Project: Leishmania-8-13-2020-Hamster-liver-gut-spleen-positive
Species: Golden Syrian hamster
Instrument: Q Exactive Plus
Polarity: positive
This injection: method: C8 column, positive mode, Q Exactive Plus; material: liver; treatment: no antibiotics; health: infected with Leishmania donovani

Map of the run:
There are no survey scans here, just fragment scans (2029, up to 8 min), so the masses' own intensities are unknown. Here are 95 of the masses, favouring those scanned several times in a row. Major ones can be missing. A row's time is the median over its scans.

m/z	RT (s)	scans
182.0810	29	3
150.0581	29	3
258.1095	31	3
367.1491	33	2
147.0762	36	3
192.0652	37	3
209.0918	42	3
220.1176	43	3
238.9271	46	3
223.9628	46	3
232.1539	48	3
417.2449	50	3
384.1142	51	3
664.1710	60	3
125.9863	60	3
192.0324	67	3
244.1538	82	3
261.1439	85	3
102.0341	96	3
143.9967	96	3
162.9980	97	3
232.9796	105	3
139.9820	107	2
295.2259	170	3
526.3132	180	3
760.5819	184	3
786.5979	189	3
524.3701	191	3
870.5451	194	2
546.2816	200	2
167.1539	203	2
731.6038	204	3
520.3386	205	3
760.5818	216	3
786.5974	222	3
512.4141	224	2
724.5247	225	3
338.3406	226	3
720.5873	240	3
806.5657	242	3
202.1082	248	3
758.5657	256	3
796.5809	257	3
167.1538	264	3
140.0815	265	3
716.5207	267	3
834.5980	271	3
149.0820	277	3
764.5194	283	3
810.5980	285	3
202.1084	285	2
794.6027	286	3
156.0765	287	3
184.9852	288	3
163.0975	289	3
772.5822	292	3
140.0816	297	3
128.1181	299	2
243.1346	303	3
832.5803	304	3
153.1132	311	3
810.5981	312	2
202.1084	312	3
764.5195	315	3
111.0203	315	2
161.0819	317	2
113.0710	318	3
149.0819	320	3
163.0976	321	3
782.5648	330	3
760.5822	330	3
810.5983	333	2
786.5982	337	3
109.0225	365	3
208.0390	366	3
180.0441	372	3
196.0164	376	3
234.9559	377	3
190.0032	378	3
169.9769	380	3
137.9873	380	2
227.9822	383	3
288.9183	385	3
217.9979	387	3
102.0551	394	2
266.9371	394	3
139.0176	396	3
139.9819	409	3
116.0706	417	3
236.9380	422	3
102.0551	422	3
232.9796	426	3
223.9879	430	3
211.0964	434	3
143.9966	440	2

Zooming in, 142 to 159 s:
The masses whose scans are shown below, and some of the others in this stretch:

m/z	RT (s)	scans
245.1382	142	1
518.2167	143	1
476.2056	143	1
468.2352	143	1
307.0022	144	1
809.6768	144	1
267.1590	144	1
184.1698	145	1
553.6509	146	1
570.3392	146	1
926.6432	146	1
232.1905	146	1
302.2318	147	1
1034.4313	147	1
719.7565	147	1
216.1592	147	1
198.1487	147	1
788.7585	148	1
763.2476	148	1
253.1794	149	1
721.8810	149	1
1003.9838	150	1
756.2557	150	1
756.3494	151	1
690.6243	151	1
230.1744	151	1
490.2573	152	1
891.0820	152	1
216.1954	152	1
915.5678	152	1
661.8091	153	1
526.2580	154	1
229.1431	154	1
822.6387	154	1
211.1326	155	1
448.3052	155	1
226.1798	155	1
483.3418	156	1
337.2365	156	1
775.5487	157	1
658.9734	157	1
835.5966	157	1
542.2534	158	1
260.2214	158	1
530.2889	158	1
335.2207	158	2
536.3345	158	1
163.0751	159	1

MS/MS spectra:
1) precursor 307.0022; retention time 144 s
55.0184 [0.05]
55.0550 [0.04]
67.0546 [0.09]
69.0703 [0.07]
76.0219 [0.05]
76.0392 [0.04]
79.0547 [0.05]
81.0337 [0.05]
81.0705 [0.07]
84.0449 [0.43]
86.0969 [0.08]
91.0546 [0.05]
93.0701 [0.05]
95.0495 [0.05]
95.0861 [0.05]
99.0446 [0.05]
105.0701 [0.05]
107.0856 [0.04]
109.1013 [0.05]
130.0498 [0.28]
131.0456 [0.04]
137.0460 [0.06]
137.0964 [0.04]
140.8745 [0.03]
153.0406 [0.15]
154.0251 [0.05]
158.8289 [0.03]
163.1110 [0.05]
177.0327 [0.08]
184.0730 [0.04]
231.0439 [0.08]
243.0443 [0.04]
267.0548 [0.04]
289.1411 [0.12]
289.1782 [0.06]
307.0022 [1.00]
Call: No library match. No formula scored well. Low-mass fragments fit 105.0701 C8H9+, 99.0446 C5H7O2+, 95.0861 C7H11+, 95.0495 C6H7O+, 93.0701 C7H9+, 91.0546 C7H7+, 86.0969 C5H12N+, 84.0449 C4H6NO+, 81.0705 C6H9+, 81.0337 C5H5O+, 79.0547 C6H7+, 76.0392 C2H6NO2+, 69.0703 C5H9+, 67.0546 C5H7+, 55.0550 C4H7+, 55.0184 C3H3O+.

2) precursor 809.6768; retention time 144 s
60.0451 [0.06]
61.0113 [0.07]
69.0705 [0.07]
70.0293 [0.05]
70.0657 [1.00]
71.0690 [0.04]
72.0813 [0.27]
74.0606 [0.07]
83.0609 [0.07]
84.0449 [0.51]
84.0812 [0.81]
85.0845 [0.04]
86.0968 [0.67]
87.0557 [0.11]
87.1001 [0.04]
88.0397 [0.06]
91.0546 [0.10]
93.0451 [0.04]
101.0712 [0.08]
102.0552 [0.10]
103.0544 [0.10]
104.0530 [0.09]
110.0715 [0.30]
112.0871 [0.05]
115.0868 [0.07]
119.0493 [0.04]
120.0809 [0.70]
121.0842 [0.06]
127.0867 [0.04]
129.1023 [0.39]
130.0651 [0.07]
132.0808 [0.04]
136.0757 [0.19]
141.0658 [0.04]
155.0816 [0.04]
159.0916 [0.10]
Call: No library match. No formula scored well. Low-mass fragments fit 159.0916 C10H11N2+, 130.0651 C9H8N+, 120.0809 C8H10N+, 115.0868 C5H11N2O+, 112.0871 C5H10N3+, 110.0715 C5H8N3+, 103.0544 C8H7+, 102.0552 C4H8NO2+, 101.0712 C4H9N2O+, 91.0546 C7H7+, 88.0397 C3H6NO2+, 87.0557 C3H7N2O+, 86.0968 C5H12N+, 84.0812 C5H10N+, 84.0449 C4H6NO+, 83.0609 C4H7N2+, 74.0606 C3H8NO+, 72.0813 C4H10N+, 70.0657 C4H8N+, 70.0293 C3H4NO+, 69.0705 C5H9+, 60.0451 C2H6NO+.

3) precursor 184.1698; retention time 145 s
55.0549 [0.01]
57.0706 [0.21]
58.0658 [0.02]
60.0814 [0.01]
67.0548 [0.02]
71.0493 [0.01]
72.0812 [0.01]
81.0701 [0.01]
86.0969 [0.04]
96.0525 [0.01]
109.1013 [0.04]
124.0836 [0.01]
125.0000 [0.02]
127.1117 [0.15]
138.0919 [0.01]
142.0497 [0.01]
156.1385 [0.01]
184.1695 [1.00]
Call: [M+H]+ of C11H21NO; best candidate, uncertain: N-cyclopropyloctanamide, CCCCCCCC(=O)NC1CC1.
Possible structures for C11H21NO [M+H]+ (probability):
- N-cyclopropyloctanamide, CCCCCCCC(=O)NC1CC1 0.65
- none of these 0.35
Peak assignments:
- 57.0706: C4H9+ loss of C7H13NO
- 58.0658: C3H8N+ loss of C8H14O
- 60.0814: C3H10N+ loss of C8H12O
- 67.0548: C5H7+ loss of C6H15NO
- 72.0812: C4H10N+ loss of C7H12O
- 86.0969: C5H12N+ loss of C6H10O
- 109.1013: C8H13+ loss of C3H9NO
- 127.1117: C8H15O+ loss of C3H7N
- 184.1695: C11H22NO+ (precursor)

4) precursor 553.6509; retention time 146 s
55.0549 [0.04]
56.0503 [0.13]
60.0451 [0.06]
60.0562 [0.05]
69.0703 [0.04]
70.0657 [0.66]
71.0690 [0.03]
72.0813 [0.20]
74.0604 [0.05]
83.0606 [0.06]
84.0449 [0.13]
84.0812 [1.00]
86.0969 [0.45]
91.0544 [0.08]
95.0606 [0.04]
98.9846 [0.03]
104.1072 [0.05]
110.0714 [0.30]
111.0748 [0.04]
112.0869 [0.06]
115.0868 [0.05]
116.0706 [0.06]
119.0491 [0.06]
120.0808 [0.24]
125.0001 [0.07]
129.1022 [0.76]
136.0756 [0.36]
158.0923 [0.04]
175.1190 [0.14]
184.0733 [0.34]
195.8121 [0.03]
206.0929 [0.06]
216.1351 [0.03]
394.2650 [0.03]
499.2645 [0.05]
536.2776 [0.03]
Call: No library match. No formula scored well. Low-mass fragments fit 120.0808 C8H10N+, 116.0706 C5H10NO2+, 115.0868 C5H11N2O+, 112.0869 C5H10N3+, 110.0714 C5H8N3+, 91.0544 C7H7+, 86.0969 C5H12N+, 84.0812 C5H10N+, 84.0449 C4H6NO+, 83.0606 C4H7N2+, 74.0604 C3H8NO+, 72.0813 C4H10N+, 70.0657 C4H8N+, 60.0451 C2H6NO+, 56.0503 C3H6N+.

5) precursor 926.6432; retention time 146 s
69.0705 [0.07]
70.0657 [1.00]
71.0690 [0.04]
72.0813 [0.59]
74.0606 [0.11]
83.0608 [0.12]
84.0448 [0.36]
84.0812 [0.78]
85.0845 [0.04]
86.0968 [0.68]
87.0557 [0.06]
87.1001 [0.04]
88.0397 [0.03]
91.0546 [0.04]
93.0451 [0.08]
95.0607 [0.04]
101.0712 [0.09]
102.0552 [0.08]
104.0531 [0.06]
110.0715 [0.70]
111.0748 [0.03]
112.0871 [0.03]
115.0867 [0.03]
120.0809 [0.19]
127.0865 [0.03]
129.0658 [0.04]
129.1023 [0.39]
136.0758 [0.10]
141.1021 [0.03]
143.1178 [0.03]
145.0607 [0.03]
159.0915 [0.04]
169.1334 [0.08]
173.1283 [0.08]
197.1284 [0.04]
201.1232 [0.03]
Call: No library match. No formula scored well. Low-mass fragments fit 120.0809 C8H10N+, 110.0715 C5H8N3+, 102.0552 C4H8NO2+, 101.0712 C4H9N2O+, 93.0451 C5H5N2+, 87.0557 C3H7N2O+, 86.0968 C5H12N+, 84.0812 C5H10N+, 84.0448 C4H6NO+, 83.0608 C4H7N2+, 74.0606 C3H8NO+, 72.0813 C4H10N+, 70.0657 C4H8N+, 69.0705 C5H9+.

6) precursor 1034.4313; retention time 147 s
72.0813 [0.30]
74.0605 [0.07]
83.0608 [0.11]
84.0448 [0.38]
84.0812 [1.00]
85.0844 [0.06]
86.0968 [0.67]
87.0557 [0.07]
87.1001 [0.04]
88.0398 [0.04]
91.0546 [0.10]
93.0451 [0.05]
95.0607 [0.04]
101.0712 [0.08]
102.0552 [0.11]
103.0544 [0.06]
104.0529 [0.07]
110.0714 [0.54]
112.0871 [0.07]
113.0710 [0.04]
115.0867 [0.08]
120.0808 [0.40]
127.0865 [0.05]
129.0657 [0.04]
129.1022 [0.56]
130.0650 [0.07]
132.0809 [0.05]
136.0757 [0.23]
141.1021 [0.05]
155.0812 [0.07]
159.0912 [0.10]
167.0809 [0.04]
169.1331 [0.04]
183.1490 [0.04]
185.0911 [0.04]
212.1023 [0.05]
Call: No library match. No formula scored well. Low-mass fragments fit 132.0809 C9H10N+, 130.0650 C9H8N+, 120.0808 C8H10N+, 115.0867 C5H11N2O+, 112.0871 C5H10N3+, 110.0714 C5H8N3+, 103.0544 C8H7+, 102.0552 C4H8NO2+, 101.0712 C4H9N2O+, 93.0451 C5H5N2+, 91.0546 C7H7+, 87.0557 C3H7N2O+, 86.0968 C5H12N+, 84.0812 C5H10N+, 84.0448 C4H6NO+, 83.0608 C4H7N2+, 74.0605 C3H8NO+, 72.0813 C4H10N+.

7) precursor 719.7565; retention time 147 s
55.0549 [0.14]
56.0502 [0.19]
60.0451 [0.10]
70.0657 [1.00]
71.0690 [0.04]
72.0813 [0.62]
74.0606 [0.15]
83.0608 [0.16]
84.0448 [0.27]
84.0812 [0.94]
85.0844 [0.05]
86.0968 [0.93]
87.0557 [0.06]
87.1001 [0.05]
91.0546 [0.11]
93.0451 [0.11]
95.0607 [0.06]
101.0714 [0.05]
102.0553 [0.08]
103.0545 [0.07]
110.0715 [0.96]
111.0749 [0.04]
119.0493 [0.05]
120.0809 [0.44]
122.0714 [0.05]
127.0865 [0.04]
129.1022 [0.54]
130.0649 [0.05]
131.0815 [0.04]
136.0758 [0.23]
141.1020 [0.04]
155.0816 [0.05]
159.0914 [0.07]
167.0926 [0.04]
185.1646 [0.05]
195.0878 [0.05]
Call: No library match. No formula scored well. Low-mass fragments fit 159.0914 C10H11N2+, 120.0809 C8H10N+, 110.0715 C5H8N3+, 103.0545 C8H7+, 102.0553 C4H8NO2+, 95.0607 C5H7N2+, 93.0451 C5H5N2+, 91.0546 C7H7+, 87.0557 C3H7N2O+, 86.0968 C5H12N+, 84.0812 C5H10N+, 84.0448 C4H6NO+, 83.0608 C4H7N2+, 74.0606 C3H8NO+, 72.0813 C4H10N+, 70.0657 C4H8N+, 60.0451 C2H6NO+, 56.0502 C3H6N+, 55.0549 C4H7+.

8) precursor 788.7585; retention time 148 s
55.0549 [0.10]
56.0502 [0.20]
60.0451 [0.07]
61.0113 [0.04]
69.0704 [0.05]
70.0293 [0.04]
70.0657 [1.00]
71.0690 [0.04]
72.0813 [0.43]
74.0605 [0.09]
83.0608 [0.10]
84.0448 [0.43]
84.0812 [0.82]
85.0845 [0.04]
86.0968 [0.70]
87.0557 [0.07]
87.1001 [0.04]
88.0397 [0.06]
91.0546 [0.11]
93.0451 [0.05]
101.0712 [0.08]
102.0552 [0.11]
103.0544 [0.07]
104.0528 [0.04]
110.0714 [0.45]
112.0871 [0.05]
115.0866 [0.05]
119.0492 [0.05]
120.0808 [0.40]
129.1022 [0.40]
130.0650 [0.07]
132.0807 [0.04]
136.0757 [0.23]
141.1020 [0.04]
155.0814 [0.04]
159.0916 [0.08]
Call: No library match. No formula scored well. Low-mass fragments fit 159.0916 C10H11N2+, 130.0650 C9H8N+, 120.0808 C8H10N+, 115.0866 C5H11N2O+, 110.0714 C5H8N3+, 103.0544 C8H7+, 102.0552 C4H8NO2+, 101.0712 C4H9N2O+, 91.0546 C7H7+, 88.0397 C3H6NO2+, 87.0557 C3H7N2O+, 86.0968 C5H12N+, 84.0812 C5H10N+, 84.0448 C4H6NO+, 83.0608 C4H7N2+, 74.0605 C3H8NO+, 72.0813 C4H10N+, 70.0657 C4H8N+, 69.0704 C5H9+, 60.0451 C2H6NO+, 56.0502 C3H6N+, 55.0549 C4H7+.

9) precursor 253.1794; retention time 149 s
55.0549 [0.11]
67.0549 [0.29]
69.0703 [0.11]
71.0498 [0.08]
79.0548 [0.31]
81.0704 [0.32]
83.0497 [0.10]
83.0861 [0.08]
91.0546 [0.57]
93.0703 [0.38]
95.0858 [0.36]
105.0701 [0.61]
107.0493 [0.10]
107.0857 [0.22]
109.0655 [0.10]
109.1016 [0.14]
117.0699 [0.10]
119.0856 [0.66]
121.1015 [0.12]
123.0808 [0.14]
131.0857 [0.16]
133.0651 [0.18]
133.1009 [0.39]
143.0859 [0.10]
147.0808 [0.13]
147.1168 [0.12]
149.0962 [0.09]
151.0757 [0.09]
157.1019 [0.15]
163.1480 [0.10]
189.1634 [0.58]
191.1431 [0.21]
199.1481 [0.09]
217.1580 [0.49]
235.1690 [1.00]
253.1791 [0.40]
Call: The ion is C15H25O3+.
Peak assignments:
- 55.0549: C4H7+ loss of C11H18O3
- 67.0549: C5H7+ loss of C10H18O3
- 69.0703: C5H9+ loss of C10H16O3
- 71.0498: C4H7O+ loss of C11H18O2
- 79.0548: C6H7+ loss of C9H18O3
- 81.0704: C6H9+ loss of C9H16O3
- 83.0497: C5H7O+ loss of C10H18O2
- 83.0861: C6H11+ loss of C9H14O3
- 91.0546: C7H7+ loss of C8H18O3
- 93.0703: C7H9+ loss of C8H16O3
- 95.0858: C7H11+ loss of C8H14O3
- 105.0701: C8H9+ loss of C7H16O3
- 107.0493: C7H7O+ loss of C8H18O2
- 107.0857: C8H11+ loss of C7H14O3
- 109.0655: C7H9O+ loss of C8H16O2
- 109.1016: C8H13+ loss of C7H12O3
- 117.0699: C9H9+
- 119.0856: C9H11+ loss of C6H14O3
- 121.1015: C9H13+ loss of C6H12O3
- 123.0808: C8H11O+ loss of C7H14O2
- 131.0857: C10H11+
- 133.0651: C9H9O+
- 133.1009: C10H13+ loss of C5H12O3
- 147.1168: C11H15+ loss of C4H10O3
- 149.0962: C10H13O+ loss of C5H12O2
- 151.0757: C9H11O2+ loss of C6H14O
- 157.1019: C12H13+
- 163.1480: C12H19+ loss of C3H6O3
- 189.1634: C14H21+ loss of CH2O2 + H2O
- 191.1431: C13H19O+ loss of C2H6O2
- 199.1481: C15H19+ loss of 3 H2O
- 235.1690: C15H23O2+ loss of H2O
- 253.1791: C15H25O3+ (precursor)

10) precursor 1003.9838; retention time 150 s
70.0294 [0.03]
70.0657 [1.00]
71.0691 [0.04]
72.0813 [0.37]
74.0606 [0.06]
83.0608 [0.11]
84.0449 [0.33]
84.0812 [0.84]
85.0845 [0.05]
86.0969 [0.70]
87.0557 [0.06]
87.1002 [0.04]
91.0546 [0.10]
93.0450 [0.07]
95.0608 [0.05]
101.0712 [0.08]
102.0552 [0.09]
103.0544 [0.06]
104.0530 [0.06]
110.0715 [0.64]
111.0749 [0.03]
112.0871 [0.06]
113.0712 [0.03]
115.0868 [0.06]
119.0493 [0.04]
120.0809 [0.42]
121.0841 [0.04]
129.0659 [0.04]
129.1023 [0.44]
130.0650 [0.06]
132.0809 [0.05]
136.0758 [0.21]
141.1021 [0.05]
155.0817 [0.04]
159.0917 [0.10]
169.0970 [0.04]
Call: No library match. No formula scored well. Low-mass fragments fit 159.0917 C10H11N2+, 130.0650 C9H8N+, 120.0809 C8H10N+, 115.0868 C5H11N2O+, 112.0871 C5H10N3+, 110.0715 C5H8N3+, 103.0544 C8H7+, 102.0552 C4H8NO2+, 101.0712 C4H9N2O+, 93.0450 C5H5N2+, 91.0546 C7H7+, 87.0557 C3H7N2O+, 86.0969 C5H12N+, 84.0812 C5H10N+, 84.0449 C4H6NO+, 83.0608 C4H7N2+, 74.0606 C3H8NO+, 72.0813 C4H10N+, 70.0657 C4H8N+.

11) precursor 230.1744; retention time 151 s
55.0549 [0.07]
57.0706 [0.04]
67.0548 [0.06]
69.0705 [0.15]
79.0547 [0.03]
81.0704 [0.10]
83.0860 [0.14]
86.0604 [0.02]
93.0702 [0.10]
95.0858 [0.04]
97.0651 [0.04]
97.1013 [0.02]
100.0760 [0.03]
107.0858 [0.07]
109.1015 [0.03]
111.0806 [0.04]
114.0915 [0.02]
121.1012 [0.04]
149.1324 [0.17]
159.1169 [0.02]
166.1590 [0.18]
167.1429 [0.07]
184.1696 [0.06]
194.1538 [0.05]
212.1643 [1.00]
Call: Likely formula C12H23NO3 ([M+H]+, ion C12H24NO3+).
Possible structures for C12H23NO3 [M+H]+ (probability):
- 12-amino-12-oxododecanoic acid, NC(=O)CCCCCCCCCCC(=O)O (in silico) 0.21
- none of these 0.79
Peak assignments:
- 55.0549: C4H7+ loss of C8H17NO3
- 67.0548: C5H7+ loss of C7H17NO3
- 69.0705: C5H9+ loss of C7H15NO3
- 81.0704: C6H9+ loss of C6H15NO3
- 83.0860: C6H11+ loss of C6H13NO3
- 93.0702: C7H9+
- 95.0858: C7H11+ loss of C5H13NO3
- 97.0651: C6H9O+ loss of C6H15NO2
- 107.0858: C8H11+
- 149.1324: C11H17+
- 166.1590: C11H20N+ loss of CH2O2 + H2O
- 167.1429: C11H19O+ loss of CH5NO2
- 184.1696: C11H22NO+ loss of CH2O2
- 194.1538: C12H20NO+ loss of 2 H2O
- 212.1643: C12H22NO2+ loss of H2O

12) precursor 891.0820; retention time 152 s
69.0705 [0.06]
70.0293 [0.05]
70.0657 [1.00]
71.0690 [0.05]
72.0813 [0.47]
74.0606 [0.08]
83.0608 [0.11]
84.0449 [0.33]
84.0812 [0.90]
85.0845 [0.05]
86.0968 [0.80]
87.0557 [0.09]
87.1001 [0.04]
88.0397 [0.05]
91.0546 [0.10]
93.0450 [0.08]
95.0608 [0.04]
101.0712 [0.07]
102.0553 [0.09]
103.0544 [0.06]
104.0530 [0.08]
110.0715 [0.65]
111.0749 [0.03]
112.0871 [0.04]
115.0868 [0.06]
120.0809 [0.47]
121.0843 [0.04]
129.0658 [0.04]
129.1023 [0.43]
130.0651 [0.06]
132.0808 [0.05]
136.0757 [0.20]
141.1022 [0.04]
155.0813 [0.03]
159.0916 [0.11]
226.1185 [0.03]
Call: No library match. No formula scored well. Low-mass fragments fit 159.0916 C10H11N2+, 132.0808 C9H10N+, 130.0651 C9H8N+, 120.0809 C8H10N+, 115.0868 C5H11N2O+, 110.0715 C5H8N3+, 103.0544 C8H7+, 102.0553 C4H8NO2+, 101.0712 C4H9N2O+, 93.0450 C5H5N2+, 91.0546 C7H7+, 88.0397 C3H6NO2+, 87.0557 C3H7N2O+, 86.0968 C5H12N+, 84.0812 C5H10N+, 84.0449 C4H6NO+, 83.0608 C4H7N2+, 74.0606 C3H8NO+, 72.0813 C4H10N+, 70.0657 C4H8N+, 69.0705 C5H9+.

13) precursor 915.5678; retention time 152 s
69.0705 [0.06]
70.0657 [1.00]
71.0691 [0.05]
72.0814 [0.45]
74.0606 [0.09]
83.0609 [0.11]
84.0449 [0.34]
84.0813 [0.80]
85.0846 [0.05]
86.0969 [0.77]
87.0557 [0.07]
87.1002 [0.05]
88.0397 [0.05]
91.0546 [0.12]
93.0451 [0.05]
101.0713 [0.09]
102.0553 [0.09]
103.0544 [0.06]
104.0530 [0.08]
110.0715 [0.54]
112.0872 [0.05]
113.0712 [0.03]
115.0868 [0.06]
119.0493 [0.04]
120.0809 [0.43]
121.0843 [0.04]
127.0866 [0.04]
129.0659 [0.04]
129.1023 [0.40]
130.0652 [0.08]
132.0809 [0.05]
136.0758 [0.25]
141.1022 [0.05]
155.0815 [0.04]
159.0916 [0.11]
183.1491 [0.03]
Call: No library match. No formula scored well. Low-mass fragments fit 159.0916 C10H11N2+, 132.0809 C9H10N+, 130.0652 C9H8N+, 120.0809 C8H10N+, 115.0868 C5H11N2O+, 112.0872 C5H10N3+, 110.0715 C5H8N3+, 103.0544 C8H7+, 102.0553 C4H8NO2+, 101.0713 C4H9N2O+, 93.0451 C5H5N2+, 91.0546 C7H7+, 87.0557 C3H7N2O+, 86.0969 C5H12N+, 84.0813 C5H10N+, 84.0449 C4H6NO+, 83.0609 C4H7N2+, 74.0606 C3H8NO+, 72.0814 C4H10N+, 70.0657 C4H8N+, 69.0705 C5H9+.

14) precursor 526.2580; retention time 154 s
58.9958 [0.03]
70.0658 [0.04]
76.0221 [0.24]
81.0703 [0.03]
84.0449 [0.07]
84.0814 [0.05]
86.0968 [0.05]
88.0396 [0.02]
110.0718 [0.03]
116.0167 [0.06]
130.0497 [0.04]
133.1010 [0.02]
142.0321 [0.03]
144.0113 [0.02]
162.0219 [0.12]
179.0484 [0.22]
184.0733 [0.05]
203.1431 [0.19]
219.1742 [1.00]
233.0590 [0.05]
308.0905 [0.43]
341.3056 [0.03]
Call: Likely formula C25H39N3O7S ([M+H]+, ion C25H40N3O7S+). Class: Carboxylic acids and derivatives.
Peak assignments:
- 76.0221: C2H6NS+
- 84.0449: C4H6NO+
- 84.0814: C5H10N+
- 86.0968: C5H12N+
- 116.0167: C4H6NOS+
- 162.0219: C5H8NO3S+
- 179.0484: C5H11N2O3S+
- 203.1431: C14H19O+
- 219.1742: C15H23O+
- 308.0905: C10H18N3O6S+

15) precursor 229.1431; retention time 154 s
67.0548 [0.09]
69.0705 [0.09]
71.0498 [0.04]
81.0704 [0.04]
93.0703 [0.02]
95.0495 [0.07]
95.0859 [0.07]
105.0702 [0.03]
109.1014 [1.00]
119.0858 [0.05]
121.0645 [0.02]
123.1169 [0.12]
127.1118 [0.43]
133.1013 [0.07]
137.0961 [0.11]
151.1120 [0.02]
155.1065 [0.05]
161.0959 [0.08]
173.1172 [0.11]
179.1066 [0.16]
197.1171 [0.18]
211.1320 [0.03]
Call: Likely formula C12H20O4 ([M+H]+, ion C12H21O4+). Class: Keto acids and derivatives.
Peak assignments:
- 67.0548: C5H7+ loss of C7H14O4
- 69.0705: C5H9+ loss of C7H12O4
- 95.0495: C6H7O+ loss of C6H14O3
- 95.0859: C7H11+ loss of C5H10O4
- 109.1014: C8H13+ loss of C4H8O4
- 119.0858: C9H11+
- 123.1169: C9H15+ loss of C3H6O4
- 127.1118: C8H15O+ loss of C4H6O3
- 133.1013: C10H13+
- 137.0961: C9H13O+ loss of C3H8O3
- 155.1065: C9H15O2+ loss of C3H6O2
- 161.0959: C11H13O+
- 173.1172: C9H17O3+ loss of C3H4O
- 179.1066: C11H15O2+
- 197.1171: C11H17O3+ loss of CH4O

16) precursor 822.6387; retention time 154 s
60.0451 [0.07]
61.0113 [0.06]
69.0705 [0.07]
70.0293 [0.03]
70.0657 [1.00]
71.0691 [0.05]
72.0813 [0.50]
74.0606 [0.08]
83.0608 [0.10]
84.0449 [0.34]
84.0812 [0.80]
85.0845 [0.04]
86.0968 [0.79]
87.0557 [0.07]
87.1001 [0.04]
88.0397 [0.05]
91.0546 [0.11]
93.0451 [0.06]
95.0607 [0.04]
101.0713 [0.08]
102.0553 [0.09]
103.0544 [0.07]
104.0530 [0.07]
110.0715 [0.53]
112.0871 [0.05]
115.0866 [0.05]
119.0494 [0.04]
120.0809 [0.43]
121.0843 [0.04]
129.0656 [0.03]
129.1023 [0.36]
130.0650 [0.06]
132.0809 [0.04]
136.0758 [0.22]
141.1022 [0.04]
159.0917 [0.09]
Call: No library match. No formula scored well. Low-mass fragments fit 159.0917 C10H11N2+, 130.0650 C9H8N+, 120.0809 C8H10N+, 115.0866 C5H11N2O+, 110.0715 C5H8N3+, 103.0544 C8H7+, 102.0553 C4H8NO2+, 101.0713 C4H9N2O+, 93.0451 C5H5N2+, 91.0546 C7H7+, 87.0557 C3H7N2O+, 86.0968 C5H12N+, 84.0812 C5H10N+, 84.0449 C4H6NO+, 83.0608 C4H7N2+, 74.0606 C3H8NO+, 72.0813 C4H10N+, 70.0657 C4H8N+, 69.0705 C5H9+, 60.0451 C2H6NO+.

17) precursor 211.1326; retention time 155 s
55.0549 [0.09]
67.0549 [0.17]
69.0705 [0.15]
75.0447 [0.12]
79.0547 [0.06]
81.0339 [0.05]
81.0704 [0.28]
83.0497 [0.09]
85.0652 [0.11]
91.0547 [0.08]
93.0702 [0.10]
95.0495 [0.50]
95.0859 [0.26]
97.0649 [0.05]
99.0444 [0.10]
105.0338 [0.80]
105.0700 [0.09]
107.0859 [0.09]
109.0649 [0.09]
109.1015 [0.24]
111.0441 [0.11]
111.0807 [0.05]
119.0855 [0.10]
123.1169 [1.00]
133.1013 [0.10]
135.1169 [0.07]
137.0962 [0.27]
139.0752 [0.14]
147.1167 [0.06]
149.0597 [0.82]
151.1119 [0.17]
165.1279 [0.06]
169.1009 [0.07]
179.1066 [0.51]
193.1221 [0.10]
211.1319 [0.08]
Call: Elutes with scan 15, and together they fit one molecule, C12H20O4, as [M+H]+ there and [M+H-H2O]+ here. The ion is then C12H19O3+.
Peak assignments:
- 55.0549: C4H7+ loss of C8H12O3
- 67.0549: C5H7+ loss of C7H12O3
- 69.0705: C5H9+ loss of C7H10O3
- 75.0447: C3H7O2+ loss of C9H12O
- 79.0547: C6H7+ loss of C6H12O3
- 81.0339: C5H5O+ loss of C7H14O2
- 81.0704: C6H9+ loss of C6H10O3
- 83.0497: C5H7O+ loss of C7H12O2
- 85.0652: C5H9O+ loss of C7H10O2
- 91.0547: C7H7+ loss of C5H12O3
- 93.0702: C7H9+ loss of C5H10O3
- 95.0495: C6H7O+ loss of C6H12O2
- 95.0859: C7H11+ loss of C5H8O3
- 97.0649: C6H9O+ loss of C6H10O2
- 99.0444: C5H7O2+ loss of C7H12O
- 105.0338: C7H5O+
- 105.0700: C8H9+ loss of C4H10O3
- 107.0859: C8H11+ loss of C4H8O3
- 109.0649: C7H9O+ loss of C5H10O2
- 109.1015: C8H13+ loss of C4H6O3
- 111.0441: C6H7O2+ loss of C6H12O
- 111.0807: C7H11O+ loss of C5H8O2
- 119.0855: C9H11+ loss of C3H8O3
- 123.1169: C9H15+ loss of C3H4O3
- 133.1013: C10H13+ loss of C2H6O3
- 135.1169: C10H15+ loss of C2H4O3
- 137.0962: C9H13O+ loss of C3H6O2
- 139.0752: C8H11O2+ loss of C4H8O
- 147.1167: C11H15+ loss of CH2O2 + H2O
- 149.0597: C9H9O2+
- 151.1119: C10H15O+ loss of C2H4O2
- 165.1279: C11H17O+ loss of CH2O2
- 179.1066: C11H15O2+ loss of CH4O
- 193.1221: C12H17O2+ loss of H2O
- 211.1319: C12H19O3+ (precursor)

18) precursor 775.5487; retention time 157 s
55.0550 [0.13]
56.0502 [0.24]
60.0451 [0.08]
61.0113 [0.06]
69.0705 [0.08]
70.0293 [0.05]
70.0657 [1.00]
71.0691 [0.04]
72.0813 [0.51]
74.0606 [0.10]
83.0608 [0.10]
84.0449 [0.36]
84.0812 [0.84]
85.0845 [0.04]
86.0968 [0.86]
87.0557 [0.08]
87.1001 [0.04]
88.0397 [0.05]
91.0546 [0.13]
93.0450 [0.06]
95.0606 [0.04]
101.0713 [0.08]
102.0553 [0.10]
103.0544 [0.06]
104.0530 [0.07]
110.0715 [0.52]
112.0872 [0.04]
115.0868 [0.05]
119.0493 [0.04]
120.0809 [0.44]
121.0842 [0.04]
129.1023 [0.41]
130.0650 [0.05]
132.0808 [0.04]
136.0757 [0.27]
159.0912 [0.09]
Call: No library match. No formula scored well. Low-mass fragments fit 130.0650 C9H8N+, 120.0809 C8H10N+, 115.0868 C5H11N2O+, 110.0715 C5H8N3+, 103.0544 C8H7+, 102.0553 C4H8NO2+, 101.0713 C4H9N2O+, 93.0450 C5H5N2+, 91.0546 C7H7+, 87.0557 C3H7N2O+, 86.0968 C5H12N+, 84.0812 C5H10N+, 84.0449 C4H6NO+, 83.0608 C4H7N2+, 74.0606 C3H8NO+, 72.0813 C4H10N+, 70.0657 C4H8N+, 70.0293 C3H4NO+, 69.0705 C5H9+, 60.0451 C2H6NO+, 56.0502 C3H6N+, 55.0550 C4H7+.

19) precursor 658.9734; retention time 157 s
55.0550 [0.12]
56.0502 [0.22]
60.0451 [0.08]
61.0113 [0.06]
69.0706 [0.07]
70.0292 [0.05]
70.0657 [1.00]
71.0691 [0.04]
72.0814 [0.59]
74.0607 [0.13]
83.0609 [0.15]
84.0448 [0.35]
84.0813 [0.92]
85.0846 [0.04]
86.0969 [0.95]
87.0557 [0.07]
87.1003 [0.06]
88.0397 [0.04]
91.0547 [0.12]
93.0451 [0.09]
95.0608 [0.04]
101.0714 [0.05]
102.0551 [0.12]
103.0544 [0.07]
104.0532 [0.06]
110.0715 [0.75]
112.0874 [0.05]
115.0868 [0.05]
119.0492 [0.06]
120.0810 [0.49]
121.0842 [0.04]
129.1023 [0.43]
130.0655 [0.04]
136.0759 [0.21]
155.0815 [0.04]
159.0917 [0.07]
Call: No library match. No formula scored well. Low-mass fragments fit 159.0917 C10H11N2+, 120.0810 C8H10N+, 110.0715 C5H8N3+, 103.0544 C8H7+, 102.0551 C4H8NO2+, 93.0451 C5H5N2+, 91.0547 C7H7+, 87.0557 C3H7N2O+, 86.0969 C5H12N+, 84.0813 C5H10N+, 84.0448 C4H6NO+, 83.0609 C4H7N2+, 74.0607 C3H8NO+, 72.0814 C4H10N+, 70.0657 C4H8N+, 69.0706 C5H9+, 60.0451 C2H6NO+, 56.0502 C3H6N+, 55.0550 C4H7+.

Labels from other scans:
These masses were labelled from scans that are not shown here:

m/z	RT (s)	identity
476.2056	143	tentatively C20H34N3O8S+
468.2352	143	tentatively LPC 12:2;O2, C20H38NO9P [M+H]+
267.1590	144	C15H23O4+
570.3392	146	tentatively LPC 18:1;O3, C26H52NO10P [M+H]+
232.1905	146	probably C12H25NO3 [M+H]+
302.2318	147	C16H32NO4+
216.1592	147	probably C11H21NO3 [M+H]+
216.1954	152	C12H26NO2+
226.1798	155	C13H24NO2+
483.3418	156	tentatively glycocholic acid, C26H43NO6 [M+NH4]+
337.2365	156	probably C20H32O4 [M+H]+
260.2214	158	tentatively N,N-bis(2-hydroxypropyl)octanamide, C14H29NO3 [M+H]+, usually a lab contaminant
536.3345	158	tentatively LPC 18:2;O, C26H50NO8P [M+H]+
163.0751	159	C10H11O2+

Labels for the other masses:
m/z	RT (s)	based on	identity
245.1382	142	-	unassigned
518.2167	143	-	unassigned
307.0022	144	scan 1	unassigned
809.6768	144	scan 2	unassigned
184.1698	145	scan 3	tentatively N-cyclopropyloctanamide, C11H21NO [M+H]+
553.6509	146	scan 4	unassigned
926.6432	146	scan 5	unassigned
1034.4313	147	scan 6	unassigned
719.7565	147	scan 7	unassigned
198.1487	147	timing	probably [M+H-H2O]+ of the molecule that gives 216.1592 (C11H21NO3)
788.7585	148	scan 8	unassigned
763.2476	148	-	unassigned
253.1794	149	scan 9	C15H25O3+
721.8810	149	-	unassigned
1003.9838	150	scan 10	unassigned
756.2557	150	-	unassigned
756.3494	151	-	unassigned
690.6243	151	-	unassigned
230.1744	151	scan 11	probably C12H23NO3 [M+H]+
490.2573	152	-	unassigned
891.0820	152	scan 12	unassigned
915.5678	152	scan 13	unassigned
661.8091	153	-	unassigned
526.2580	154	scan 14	probably C25H39N3O7S [M+H]+
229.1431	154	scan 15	probably C12H20O4 [M+H]+
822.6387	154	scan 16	unassigned
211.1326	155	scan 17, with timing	probably [M+H-H2O]+ of the molecule that gives 229.1431 (C12H20O4)
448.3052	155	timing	probably [M+H-H2O]+ of the molecule that gives 483.3418 (tentatively glycocholic acid)
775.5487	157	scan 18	unassigned
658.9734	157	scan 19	unassigned
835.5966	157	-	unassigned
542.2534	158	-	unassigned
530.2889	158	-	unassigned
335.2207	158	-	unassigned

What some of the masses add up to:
- At 147 s, 2 masses probably come from one molecule, C11H21NO3: 216.1592 [M+H]+ and 198.1487 [M+H-H2O]+.
- At 154 s, 2 masses probably come from one molecule, C12H20O4: 229.1431 [M+H]+ and 211.1326 [M+H-H2O]+.
- At 156 s, 2 masses probably come from one molecule, tentatively glycocholic acid (C26H43NO6): 483.3418 [M+NH4]+ and 448.3052 [M+H-H2O]+.